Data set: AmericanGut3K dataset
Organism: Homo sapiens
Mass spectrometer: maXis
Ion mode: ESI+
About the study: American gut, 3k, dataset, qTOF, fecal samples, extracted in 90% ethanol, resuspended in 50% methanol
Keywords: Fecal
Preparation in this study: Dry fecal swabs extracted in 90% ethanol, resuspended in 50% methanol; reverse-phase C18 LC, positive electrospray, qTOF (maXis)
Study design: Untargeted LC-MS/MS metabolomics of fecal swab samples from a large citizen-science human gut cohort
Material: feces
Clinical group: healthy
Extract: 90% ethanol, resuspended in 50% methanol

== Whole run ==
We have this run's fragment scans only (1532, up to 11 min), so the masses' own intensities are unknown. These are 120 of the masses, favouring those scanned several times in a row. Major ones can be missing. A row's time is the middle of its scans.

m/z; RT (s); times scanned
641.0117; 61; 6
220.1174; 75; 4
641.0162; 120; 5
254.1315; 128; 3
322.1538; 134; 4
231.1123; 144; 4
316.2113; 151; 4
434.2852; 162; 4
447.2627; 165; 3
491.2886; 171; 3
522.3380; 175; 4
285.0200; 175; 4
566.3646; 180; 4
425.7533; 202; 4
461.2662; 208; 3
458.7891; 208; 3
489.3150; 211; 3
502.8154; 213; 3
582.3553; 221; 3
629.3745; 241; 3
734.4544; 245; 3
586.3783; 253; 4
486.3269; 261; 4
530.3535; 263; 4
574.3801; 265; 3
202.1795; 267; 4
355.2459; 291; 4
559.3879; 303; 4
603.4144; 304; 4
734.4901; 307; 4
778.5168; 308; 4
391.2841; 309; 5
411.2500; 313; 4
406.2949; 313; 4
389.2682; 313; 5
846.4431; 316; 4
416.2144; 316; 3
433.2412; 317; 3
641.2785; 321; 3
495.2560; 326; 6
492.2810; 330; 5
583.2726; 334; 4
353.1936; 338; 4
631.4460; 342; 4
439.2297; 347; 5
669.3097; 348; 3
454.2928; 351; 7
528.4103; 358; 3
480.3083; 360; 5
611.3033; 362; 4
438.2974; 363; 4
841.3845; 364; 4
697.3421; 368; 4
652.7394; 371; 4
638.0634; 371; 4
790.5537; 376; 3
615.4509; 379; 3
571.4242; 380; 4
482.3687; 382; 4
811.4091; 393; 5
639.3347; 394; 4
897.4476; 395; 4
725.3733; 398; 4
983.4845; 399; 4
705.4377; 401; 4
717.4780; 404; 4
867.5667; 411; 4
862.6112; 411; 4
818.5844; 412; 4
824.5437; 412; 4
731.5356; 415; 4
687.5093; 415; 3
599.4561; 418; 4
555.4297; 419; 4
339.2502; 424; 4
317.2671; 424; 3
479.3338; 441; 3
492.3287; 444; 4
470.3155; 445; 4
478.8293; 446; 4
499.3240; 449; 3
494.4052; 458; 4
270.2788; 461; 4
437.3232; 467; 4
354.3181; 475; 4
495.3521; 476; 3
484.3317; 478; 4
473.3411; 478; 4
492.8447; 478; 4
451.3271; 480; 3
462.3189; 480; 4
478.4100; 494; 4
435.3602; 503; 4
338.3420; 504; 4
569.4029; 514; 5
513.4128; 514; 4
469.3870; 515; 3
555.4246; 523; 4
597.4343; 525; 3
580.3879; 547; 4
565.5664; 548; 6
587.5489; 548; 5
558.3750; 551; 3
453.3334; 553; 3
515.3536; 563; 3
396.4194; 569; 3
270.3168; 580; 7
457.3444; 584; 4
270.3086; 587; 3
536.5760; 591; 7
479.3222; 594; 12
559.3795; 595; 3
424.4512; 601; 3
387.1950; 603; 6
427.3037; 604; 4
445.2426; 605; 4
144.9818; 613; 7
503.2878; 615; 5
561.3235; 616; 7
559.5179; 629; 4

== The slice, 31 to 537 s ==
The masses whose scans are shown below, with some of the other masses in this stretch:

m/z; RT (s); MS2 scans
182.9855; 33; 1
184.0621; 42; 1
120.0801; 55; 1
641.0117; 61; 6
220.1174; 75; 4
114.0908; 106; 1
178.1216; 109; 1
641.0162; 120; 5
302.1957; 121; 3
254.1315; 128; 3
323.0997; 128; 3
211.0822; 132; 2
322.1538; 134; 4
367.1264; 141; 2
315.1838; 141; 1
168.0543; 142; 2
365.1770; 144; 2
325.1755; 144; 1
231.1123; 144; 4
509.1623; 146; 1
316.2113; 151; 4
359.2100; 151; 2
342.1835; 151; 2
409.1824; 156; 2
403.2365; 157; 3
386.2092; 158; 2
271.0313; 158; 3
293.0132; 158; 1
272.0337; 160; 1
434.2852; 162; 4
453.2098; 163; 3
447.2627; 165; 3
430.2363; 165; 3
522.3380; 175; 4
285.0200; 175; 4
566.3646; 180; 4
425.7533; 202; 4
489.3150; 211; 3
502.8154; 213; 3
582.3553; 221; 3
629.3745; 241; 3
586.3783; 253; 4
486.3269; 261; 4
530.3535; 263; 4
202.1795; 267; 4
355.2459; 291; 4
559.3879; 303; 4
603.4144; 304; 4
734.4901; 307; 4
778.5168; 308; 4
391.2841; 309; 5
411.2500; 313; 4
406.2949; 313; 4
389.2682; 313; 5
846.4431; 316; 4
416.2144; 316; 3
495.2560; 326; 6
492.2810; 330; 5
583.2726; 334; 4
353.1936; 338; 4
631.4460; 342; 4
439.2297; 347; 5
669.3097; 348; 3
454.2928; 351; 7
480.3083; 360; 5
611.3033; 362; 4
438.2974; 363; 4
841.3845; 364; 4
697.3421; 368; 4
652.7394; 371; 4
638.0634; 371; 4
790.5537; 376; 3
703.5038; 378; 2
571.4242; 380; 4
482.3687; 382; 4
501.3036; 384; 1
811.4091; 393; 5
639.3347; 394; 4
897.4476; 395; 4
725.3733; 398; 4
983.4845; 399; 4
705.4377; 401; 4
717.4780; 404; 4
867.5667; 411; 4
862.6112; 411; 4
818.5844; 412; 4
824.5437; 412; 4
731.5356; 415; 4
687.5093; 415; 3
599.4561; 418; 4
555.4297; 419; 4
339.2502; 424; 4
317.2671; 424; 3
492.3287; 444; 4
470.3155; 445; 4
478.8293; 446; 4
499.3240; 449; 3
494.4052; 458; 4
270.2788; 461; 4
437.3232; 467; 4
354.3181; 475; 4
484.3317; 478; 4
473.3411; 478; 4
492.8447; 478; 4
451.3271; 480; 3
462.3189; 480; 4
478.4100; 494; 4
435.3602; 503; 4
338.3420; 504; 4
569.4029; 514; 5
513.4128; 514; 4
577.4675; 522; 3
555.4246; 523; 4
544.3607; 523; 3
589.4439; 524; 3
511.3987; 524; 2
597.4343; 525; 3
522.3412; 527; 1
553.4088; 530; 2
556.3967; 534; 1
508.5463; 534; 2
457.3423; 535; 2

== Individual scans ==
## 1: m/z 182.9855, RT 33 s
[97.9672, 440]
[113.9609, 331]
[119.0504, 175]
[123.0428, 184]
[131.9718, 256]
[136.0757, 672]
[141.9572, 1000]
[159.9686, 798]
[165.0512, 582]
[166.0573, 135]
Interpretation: Reads as inorganic or metal-containing ion.

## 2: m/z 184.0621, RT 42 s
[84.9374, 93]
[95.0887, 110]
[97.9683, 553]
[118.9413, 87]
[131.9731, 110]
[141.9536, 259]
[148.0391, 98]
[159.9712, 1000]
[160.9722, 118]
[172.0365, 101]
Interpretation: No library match. No confident formula.

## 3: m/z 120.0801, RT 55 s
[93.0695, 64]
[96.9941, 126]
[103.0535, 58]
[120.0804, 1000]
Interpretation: Composition C8H10N+; not identified further. A better scan would help confirm this.

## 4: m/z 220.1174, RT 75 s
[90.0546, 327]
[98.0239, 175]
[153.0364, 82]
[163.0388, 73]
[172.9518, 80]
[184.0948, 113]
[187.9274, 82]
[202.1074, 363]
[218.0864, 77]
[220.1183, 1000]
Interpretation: C9H18NO5+; most likely C9H17NO5 as [M+H]+. No structure assigned.
Peak assignments: 220.1183 = C9H18NO5+ precursor; 202.1074 = C9H16NO4+; 98.0239 = C4H4NO2+; 90.0546 = C3H8NO2+
Possible structures for C9H17NO5 [M+H]+ (probability): pantothenic acid, CC(C)(CO)C(O)C(=O)NCCC(=O)O, p=0.43; Hyacinthacine c4, CC1C(O)C(O)C2C(O)C(O)C(CO)N12, p=0.12; something else, p=0.45

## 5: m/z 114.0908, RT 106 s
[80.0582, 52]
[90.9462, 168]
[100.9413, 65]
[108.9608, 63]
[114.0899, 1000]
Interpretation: Tentative composition C6H12NO+. A better scan would help confirm this.

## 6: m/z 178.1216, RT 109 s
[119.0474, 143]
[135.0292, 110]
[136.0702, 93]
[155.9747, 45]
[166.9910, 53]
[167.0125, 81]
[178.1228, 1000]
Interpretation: Composition C11H16NO+; not identified further. A better scan would help confirm this.

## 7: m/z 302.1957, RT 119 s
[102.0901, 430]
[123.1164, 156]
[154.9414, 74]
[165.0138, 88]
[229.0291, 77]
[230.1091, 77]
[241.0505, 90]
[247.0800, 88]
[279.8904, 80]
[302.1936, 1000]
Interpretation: Tentative composition C15H28NO5+.

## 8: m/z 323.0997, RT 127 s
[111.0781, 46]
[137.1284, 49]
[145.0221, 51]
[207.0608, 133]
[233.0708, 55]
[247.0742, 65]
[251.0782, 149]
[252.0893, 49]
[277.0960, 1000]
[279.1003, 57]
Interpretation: Tentative composition C11H20N2O7P+. A better scan would help confirm this.

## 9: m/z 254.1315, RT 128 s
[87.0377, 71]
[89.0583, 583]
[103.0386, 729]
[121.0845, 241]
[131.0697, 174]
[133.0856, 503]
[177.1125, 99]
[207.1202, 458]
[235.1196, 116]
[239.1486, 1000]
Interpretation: Probably not a sample metabolite as such: magnesium adduct ion, MgC8H21N3O3Na+.

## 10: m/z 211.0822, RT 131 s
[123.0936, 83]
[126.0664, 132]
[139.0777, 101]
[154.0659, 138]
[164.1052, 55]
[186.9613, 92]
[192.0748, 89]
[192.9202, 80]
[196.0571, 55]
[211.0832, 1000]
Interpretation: Tentative composition C8H11N4O3+.

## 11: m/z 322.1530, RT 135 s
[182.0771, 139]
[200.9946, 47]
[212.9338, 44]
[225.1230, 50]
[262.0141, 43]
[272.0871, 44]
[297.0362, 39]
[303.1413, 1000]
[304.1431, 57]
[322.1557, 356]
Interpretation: Tentative composition C19H20N3O2+. A better scan would help confirm this.

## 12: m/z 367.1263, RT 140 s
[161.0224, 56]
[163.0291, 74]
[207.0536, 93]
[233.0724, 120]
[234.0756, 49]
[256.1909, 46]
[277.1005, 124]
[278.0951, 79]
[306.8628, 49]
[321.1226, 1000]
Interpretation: Tentative composition C20H19N2O5+. A better scan would help confirm this.
Peak assignments: 321.1226 = C19H17N2O3+; 207.0536 = C13H7N2O+; 161.0224 = C9H5O3+

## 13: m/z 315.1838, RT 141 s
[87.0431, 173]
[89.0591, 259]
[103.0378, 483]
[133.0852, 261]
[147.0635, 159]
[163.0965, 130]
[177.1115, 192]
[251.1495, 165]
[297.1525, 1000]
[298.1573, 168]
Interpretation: Probably not a sample metabolite as such: magnesium adduct ion, MgC15H31O3S+.

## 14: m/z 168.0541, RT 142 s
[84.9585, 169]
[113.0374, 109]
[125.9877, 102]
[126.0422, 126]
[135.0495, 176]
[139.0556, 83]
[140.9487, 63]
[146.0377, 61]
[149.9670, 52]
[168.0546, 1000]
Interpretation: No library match. No confident formula. Neutral losses: C2H2O to 126.0422.

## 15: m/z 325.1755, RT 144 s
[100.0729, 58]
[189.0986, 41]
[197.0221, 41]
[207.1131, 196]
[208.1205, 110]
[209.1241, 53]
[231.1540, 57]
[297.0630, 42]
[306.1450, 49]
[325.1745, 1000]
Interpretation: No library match. Candidate ion formulas, none certain: C16H25N2O5+ 0.12.

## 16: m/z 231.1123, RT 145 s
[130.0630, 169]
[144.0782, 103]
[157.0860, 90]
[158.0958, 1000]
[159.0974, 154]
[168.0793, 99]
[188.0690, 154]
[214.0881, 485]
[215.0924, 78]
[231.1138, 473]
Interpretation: [M+H]+ of C13H14N2O2, probably Tetrahydroharman-3-carboxylic acid, CC1NC(C(=O)O)Cc2c1[nH]c1ccccc21. Likely class: Harmala alkaloids. A better scan would help confirm this.
Peak assignments: 231.1138 = C13H15N2O2+ precursor; 188.0690 = C11H10NO2+; 168.0793 = C12H10N+; 158.0958 = C11H12N+
Possible structures for C13H14N2O2 [M+H]+ (probability): Tetrahydroharman-3-carboxylic acid, CC1NC(C(=O)O)Cc2c1[nH]c1ccccc21, p=0.80; something else, p=0.20

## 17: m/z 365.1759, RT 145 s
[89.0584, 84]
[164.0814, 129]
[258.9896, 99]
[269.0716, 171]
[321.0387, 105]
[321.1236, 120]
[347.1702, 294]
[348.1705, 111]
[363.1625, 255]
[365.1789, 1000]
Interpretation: Tentative composition C21H22FN4O+. A better scan would help confirm this.

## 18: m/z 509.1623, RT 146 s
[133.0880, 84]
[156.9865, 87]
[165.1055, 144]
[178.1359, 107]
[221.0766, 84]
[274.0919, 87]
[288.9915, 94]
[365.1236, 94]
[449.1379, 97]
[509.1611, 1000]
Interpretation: Tentative composition C22H30NaO12+. A better scan would help confirm this.

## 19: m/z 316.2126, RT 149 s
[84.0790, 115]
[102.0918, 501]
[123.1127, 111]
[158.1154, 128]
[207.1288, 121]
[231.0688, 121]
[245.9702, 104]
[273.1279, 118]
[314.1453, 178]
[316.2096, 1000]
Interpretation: Composition C16H30NO5+; not identified further. A better scan would help confirm this.

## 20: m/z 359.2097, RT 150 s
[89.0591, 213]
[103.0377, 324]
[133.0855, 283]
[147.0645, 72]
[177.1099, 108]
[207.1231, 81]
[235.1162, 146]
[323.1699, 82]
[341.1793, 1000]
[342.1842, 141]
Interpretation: Probably not a sample metabolite as such: magnesium adduct ion, MgC17H35O4S+.

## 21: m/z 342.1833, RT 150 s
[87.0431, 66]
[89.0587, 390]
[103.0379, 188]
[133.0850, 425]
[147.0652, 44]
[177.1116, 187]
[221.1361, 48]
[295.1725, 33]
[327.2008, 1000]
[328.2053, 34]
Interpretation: Probably not a sample metabolite as such: magnesium adduct ion, MgC18H28N3S+.

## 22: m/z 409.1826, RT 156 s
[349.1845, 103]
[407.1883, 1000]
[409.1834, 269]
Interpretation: Tentative composition C16H34KO9+. This ion alone may not settle the call. Some main peaks are unassigned, so the spectrum may be mixed.

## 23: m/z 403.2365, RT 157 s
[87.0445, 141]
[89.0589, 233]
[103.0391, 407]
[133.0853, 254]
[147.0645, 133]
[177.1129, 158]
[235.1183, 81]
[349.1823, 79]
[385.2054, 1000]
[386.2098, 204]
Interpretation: Probably not a sample metabolite as such: magnesium adduct ion, MgC14H36N4O6Na+.

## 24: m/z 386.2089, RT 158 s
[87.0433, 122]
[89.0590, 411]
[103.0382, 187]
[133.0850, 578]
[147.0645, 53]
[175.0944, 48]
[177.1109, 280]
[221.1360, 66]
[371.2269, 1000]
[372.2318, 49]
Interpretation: Probably not a sample metabolite as such: magnesium adduct ion, MgC13H34N2O9+.

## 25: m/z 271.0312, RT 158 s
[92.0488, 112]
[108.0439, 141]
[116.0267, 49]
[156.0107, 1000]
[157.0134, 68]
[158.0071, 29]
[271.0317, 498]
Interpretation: [M+H]+ of sulfamethizole (C9H10N4O2S2); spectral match. c1(NS(=O)(=O)c2ccc(N)cc2)nnc(C)s1 A positional isomer or stereoisomer could give the same spectrum. (Benzenoids > Benzene and substituted derivatives).
Peak assignments: 271.0317 = C9H11N4O2S2+ precursor; 156.0107 = C6H6NO2S+ (*S(=O)(=O)c1ccc(N)cc1); 116.0267 = C3H6N3S+; 108.0439 = C6H6NO+; 92.0488 = C6H6N+ (*c1ccc(N)cc1)

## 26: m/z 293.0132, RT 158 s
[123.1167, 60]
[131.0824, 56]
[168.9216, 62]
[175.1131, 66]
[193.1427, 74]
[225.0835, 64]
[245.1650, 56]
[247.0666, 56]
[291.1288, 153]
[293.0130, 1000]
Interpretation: Comes out with scan 25, and together they fit one molecule, C9H10N4O2S2, as [M+H]+ there and [M+Na]+ here. The ion is then C9H10N4NaO2S2+.

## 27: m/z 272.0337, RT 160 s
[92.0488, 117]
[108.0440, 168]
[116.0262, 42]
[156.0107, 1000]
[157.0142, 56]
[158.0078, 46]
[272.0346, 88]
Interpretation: [M+H]+ of C9H10N4O2S2; best candidate, uncertain: sulfamethizole, Cc1nnc(NS(=O)(=O)c2ccc(N)cc2)s1. What was isolated is the M+1 isotope of that ion.

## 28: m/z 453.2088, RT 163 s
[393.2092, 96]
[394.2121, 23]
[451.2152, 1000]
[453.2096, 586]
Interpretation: Tentative composition C24H31F2O6+. A better scan would help confirm this. Some main peaks are unassigned, so the spectrum may be mixed.

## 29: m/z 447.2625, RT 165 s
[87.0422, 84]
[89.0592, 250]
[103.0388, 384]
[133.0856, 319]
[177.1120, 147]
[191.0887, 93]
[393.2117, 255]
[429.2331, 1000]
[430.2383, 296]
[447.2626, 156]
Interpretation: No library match. No confident formula. Small ions: 103.0388 C4H7O3+, 89.0592 C4H9O2+. Often a marker: 89.0592 (polyethylene glycol unit); isomers are possible.

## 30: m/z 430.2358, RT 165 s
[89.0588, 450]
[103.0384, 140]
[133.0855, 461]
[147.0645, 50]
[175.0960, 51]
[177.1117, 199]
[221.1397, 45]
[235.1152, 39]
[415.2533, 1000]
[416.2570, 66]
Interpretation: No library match. No confident formula. Small ions: 103.0384 C4H7O3+, 89.0588 C4H9O2+. Often a marker: 89.0588 (polyethylene glycol unit); isomers are possible.

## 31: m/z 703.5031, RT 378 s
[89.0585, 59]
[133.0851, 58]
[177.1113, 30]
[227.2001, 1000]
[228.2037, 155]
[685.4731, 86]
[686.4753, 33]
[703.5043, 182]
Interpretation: Tentative composition C34H72NO13+. What was isolated is the M+1 isotope of that ion.

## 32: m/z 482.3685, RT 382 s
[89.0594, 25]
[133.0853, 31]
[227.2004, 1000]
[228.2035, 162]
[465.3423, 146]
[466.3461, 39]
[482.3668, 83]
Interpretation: [M+NH4]+ of C24H48O8; probably CCCCCCCCCCCC(=O)OCCOCCOCCOCCOCCOCCO or a near isomer. Likely class: Fatty Acyls.
Peak assignments: 482.3668 = C24H52NO8+ precursor; 465.3423 = C24H49O8+; 227.2004 = C14H27O2+

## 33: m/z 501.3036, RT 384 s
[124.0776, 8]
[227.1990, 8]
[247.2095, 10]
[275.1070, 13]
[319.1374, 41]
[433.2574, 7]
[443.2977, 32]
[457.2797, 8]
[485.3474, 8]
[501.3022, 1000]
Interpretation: Tentative composition C24H46NaO9+.
Peak assignments: 501.3022 = C24H46NaO9+ precursor; 227.1990 = C14H27O2+
Possible structures for C24H46O9 [M+Na]+ (probability): CCCCCCCCCCCC(=O)OCCOCCOCCOCCOCCOCC(=O)O, p=0.17; something else, p=0.83

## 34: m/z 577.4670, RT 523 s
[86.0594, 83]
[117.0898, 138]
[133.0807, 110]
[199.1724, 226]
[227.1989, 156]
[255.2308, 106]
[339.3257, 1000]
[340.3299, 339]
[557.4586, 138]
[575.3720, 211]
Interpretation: Tentative composition C32H65O8+.
Peak assignments: 339.3257 = C22H43O2+; 255.2308 = C16H31O2+; 227.1989 = C14H27O2+; 117.0898 = C6H13O2+
Possible structures for C32H64O8 [M+H]+ (probability): CCCCCCCCCCCCCCCCCC(=O)OCCCCOCCOCCOCCOCCOCCO, p=0.10; something else, p=0.90

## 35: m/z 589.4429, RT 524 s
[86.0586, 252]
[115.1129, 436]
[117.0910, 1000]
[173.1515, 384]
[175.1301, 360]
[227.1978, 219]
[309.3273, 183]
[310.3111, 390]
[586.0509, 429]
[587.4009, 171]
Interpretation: Tentative composition C36H61O6+. A better scan would help confirm this. Some main peaks are unassigned, so the spectrum may be mixed.

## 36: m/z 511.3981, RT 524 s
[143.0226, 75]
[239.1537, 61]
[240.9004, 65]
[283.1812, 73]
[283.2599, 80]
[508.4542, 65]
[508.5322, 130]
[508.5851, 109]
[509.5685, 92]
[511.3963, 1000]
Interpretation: Tentative composition C28H56NaO6+. A better scan would help confirm this.

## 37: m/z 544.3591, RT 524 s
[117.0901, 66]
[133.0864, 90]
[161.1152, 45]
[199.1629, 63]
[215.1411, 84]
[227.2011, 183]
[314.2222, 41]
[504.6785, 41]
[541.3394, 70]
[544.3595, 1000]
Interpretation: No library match. No confident formula. Small ions: 133.0864 C6H13O3+. Often a marker: 133.0864 (polyethylene glycol unit); isomers are possible.

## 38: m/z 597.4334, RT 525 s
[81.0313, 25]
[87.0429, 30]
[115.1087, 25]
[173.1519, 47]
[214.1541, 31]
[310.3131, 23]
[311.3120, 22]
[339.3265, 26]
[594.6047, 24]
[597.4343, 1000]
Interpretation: Composition C32H62NaO8+; not identified further. This ion alone may not settle the call.

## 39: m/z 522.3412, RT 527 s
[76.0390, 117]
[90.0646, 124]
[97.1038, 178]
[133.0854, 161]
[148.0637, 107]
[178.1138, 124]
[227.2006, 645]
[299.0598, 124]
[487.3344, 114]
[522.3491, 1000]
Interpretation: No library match. No confident formula. Small ions: 76.0390 C2H6NO2+.

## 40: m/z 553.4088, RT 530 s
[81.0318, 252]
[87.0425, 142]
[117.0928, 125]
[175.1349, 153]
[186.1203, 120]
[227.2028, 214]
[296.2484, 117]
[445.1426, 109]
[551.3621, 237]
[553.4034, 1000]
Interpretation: Tentative composition C30H58NaO7+. This ion alone may not settle the call.

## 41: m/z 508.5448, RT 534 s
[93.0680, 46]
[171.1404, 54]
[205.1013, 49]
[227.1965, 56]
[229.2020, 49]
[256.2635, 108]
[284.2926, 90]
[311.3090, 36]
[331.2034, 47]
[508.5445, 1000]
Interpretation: Tentative composition C34H70NO+.

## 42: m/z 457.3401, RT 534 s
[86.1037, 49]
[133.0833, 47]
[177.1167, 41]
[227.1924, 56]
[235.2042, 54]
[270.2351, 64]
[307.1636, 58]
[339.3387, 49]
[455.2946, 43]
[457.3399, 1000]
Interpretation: Tentative composition C28H45N2O3+. A better scan would help confirm this.

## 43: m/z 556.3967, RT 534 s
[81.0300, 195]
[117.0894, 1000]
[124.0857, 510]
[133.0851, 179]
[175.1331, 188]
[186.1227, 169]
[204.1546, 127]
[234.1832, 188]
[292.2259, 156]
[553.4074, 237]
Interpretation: Tentative composition C34H54NO5+. A better scan would help confirm this. Some main peaks are unassigned, so the spectrum may be mixed.

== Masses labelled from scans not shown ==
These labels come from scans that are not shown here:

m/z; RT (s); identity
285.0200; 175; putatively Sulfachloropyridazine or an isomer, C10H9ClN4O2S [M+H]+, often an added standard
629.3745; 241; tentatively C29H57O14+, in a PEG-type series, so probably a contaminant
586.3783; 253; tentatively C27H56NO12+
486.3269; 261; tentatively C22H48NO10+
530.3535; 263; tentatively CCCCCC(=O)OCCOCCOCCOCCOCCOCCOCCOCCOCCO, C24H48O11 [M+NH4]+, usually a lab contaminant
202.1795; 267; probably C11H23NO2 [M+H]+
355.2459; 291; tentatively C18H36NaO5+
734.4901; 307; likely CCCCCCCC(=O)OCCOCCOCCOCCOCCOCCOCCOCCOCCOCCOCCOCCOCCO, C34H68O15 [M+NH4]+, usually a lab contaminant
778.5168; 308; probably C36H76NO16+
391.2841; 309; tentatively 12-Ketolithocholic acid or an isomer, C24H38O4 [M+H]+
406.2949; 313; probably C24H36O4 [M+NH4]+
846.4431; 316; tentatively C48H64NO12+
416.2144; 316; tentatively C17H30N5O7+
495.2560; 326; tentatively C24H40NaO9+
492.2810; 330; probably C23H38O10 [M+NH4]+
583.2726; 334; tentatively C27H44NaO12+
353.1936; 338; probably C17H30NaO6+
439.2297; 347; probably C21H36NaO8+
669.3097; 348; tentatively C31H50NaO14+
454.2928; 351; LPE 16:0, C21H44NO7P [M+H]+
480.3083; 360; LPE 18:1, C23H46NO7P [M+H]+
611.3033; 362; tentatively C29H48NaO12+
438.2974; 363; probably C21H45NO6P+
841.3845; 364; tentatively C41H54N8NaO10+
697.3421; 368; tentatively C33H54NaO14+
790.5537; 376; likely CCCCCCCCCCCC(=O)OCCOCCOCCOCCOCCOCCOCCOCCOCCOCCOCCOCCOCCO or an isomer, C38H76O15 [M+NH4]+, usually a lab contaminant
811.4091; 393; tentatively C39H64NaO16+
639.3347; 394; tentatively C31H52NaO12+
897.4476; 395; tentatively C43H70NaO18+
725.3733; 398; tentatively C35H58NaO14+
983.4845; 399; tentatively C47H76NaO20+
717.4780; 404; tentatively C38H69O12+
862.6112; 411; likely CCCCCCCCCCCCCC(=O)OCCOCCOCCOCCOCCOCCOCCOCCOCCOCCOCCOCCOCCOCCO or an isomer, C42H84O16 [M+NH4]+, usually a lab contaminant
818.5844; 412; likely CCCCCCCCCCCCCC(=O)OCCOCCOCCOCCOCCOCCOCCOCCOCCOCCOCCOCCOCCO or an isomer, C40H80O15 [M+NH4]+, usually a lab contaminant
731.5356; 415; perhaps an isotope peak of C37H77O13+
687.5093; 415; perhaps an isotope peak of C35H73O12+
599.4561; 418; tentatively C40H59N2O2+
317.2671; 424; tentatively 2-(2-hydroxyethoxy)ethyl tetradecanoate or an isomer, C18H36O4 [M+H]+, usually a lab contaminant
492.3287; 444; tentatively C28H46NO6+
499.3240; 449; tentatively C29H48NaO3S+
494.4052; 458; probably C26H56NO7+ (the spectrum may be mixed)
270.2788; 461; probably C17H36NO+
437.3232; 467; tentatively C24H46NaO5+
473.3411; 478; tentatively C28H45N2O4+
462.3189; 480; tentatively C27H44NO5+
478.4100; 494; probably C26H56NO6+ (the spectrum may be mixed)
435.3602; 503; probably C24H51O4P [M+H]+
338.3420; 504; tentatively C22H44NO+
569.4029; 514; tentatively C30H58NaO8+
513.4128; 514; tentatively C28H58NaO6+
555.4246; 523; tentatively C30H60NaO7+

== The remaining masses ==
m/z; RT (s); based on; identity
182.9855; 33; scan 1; probably an inorganic or metal-containing ion
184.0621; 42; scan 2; no label
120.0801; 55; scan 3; probably C8H10N+
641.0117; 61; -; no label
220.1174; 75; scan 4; probably C9H17NO5 [M+H]+
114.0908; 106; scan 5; tentatively C6H12NO+
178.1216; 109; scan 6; probably C11H16NO+
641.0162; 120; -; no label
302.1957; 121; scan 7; tentatively C15H28NO5+
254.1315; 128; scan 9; probably a magnesium adduct ion, in a PEG-type series, so probably a contaminant
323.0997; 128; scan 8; tentatively C11H20N2O7P+
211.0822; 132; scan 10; tentatively C8H11N4O3+
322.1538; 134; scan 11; tentatively C19H20N3O2+
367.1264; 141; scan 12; tentatively C20H19N2O5+
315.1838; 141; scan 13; probably a magnesium adduct ion, in a PEG-type series, so probably a contaminant
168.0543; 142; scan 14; no label
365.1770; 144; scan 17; tentatively C21H22FN4O+
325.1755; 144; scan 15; no label
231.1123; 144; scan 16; likely Tetrahydroharman-3-carboxylic acid, C13H14N2O2 [M+H]+
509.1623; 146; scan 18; tentatively C22H30NaO12+
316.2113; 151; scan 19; probably C16H30NO5+
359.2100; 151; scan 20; probably a magnesium adduct ion, in a PEG-type series, so probably a contaminant
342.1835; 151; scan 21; probably a magnesium adduct ion, in a PEG-type series, so probably a contaminant
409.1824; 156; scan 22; tentatively C16H34KO9+ (the spectrum may be mixed), in a PEG-type series, so probably a contaminant
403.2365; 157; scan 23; probably a magnesium adduct ion, in a PEG-type series, so probably a contaminant
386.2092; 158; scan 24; probably a magnesium adduct ion, in a PEG-type series, so probably a contaminant
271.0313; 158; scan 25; putatively sulfamethizole, C9H10N4O2S2 [M+H]+, often an added standard
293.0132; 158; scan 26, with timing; probably [M+Na]+ of the molecule that gives 271.0313 (putatively sulfamethizole), often an added standard
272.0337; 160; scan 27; perhaps an isotope peak of C9H11N4O2S2+
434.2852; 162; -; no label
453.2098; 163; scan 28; tentatively C24H31F2O6+ (the spectrum may be mixed), in a PEG-type series, so probably a contaminant
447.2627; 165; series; likely a PEG-type polymer or detergent, one of a series with steps of C2H4O
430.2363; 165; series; likely a PEG-type polymer or detergent, one of a series with steps of C2H4O
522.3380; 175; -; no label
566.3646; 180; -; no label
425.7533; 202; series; likely a PEG-type polymer or detergent, one of a series with steps of C2H4O
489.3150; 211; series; likely a PEG-type polymer or detergent, one of a series with steps of C2H4O
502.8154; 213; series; likely a PEG-type polymer or detergent, one of a series with steps of C2H4O
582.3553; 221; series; likely a PEG-type polymer or detergent, one of a series with steps of C2H4O
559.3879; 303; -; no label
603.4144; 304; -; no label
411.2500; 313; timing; probably [M+Na]+ of the molecule that gives 406.2949 (C24H36O4)
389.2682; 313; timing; probably [M+H]+ of the molecule that gives 406.2949 (C24H36O4)
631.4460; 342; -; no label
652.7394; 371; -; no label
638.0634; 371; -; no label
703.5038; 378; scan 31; perhaps an isotope peak of C34H72NO13+, in a PEG-type series, so probably a contaminant
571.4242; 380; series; likely a PEG-type polymer or detergent, one of a series with steps of C2H4O
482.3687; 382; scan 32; likely CCCCCCCCCCCC(=O)OCCOCCOCCOCCOCCOCCO or an isomer, C24H48O8 [M+NH4]+, usually a lab contaminant
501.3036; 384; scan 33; tentatively C24H46NaO9+
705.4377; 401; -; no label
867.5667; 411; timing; probably [M+Na]+ of the molecule that gives 862.6112 (C42H84O16), usually a lab contaminant
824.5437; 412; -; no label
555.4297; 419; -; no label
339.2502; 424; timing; probably [M+Na]+ of the molecule that gives 317.2671 (tentatively 2-(2-hydroxyethoxy)ethyl tetradecanoate or an isomer), usually a lab contaminant
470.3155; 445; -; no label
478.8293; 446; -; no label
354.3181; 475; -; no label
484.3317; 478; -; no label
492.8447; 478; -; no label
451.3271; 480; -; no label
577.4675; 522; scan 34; tentatively C32H65O8+
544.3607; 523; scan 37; no label
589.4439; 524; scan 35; tentatively C36H61O6+ (the spectrum may be mixed)
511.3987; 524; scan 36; tentatively C28H56NaO6+
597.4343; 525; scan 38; probably C32H62NaO8+
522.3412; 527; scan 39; no label
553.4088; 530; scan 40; tentatively C30H58NaO7+
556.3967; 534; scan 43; tentatively C34H54NO5+ (the spectrum may be mixed)
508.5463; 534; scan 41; tentatively C34H70NO+
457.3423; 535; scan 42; tentatively C28H45N2O3+

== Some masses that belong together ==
- At 158 s, 2 masses probably come from one molecule, putatively sulfamethizole (C9H10N4O2S2), often an added standard: 271.0313 [M+H]+ and 293.0132 [M+Na]+.
- At 313 s, 3 masses probably come from one molecule, C24H36O4: 406.2949 [M+NH4]+, 389.2682 [M+H]+ and 411.2500 [M+Na]+.
- At 411 s, 2 masses probably come from one molecule, likely CCCCCCCCCCCCCC(=O)OCCOCCOCCOCCOCCOCCOCCOCCOCCOCCOCCOCCOCCOCCO or an isomer (C42H84O16), usually a lab contaminant: 862.6112 [M+NH4]+ and 867.5667 [M+Na]+.
- At 424 s, 2 masses probably come from one molecule, tentatively 2-(2-hydroxyethoxy)ethyl tetradecanoate or an isomer (C18H36O4), usually a lab contaminant: 317.2671 [M+H]+ and 339.2502 [M+Na]+.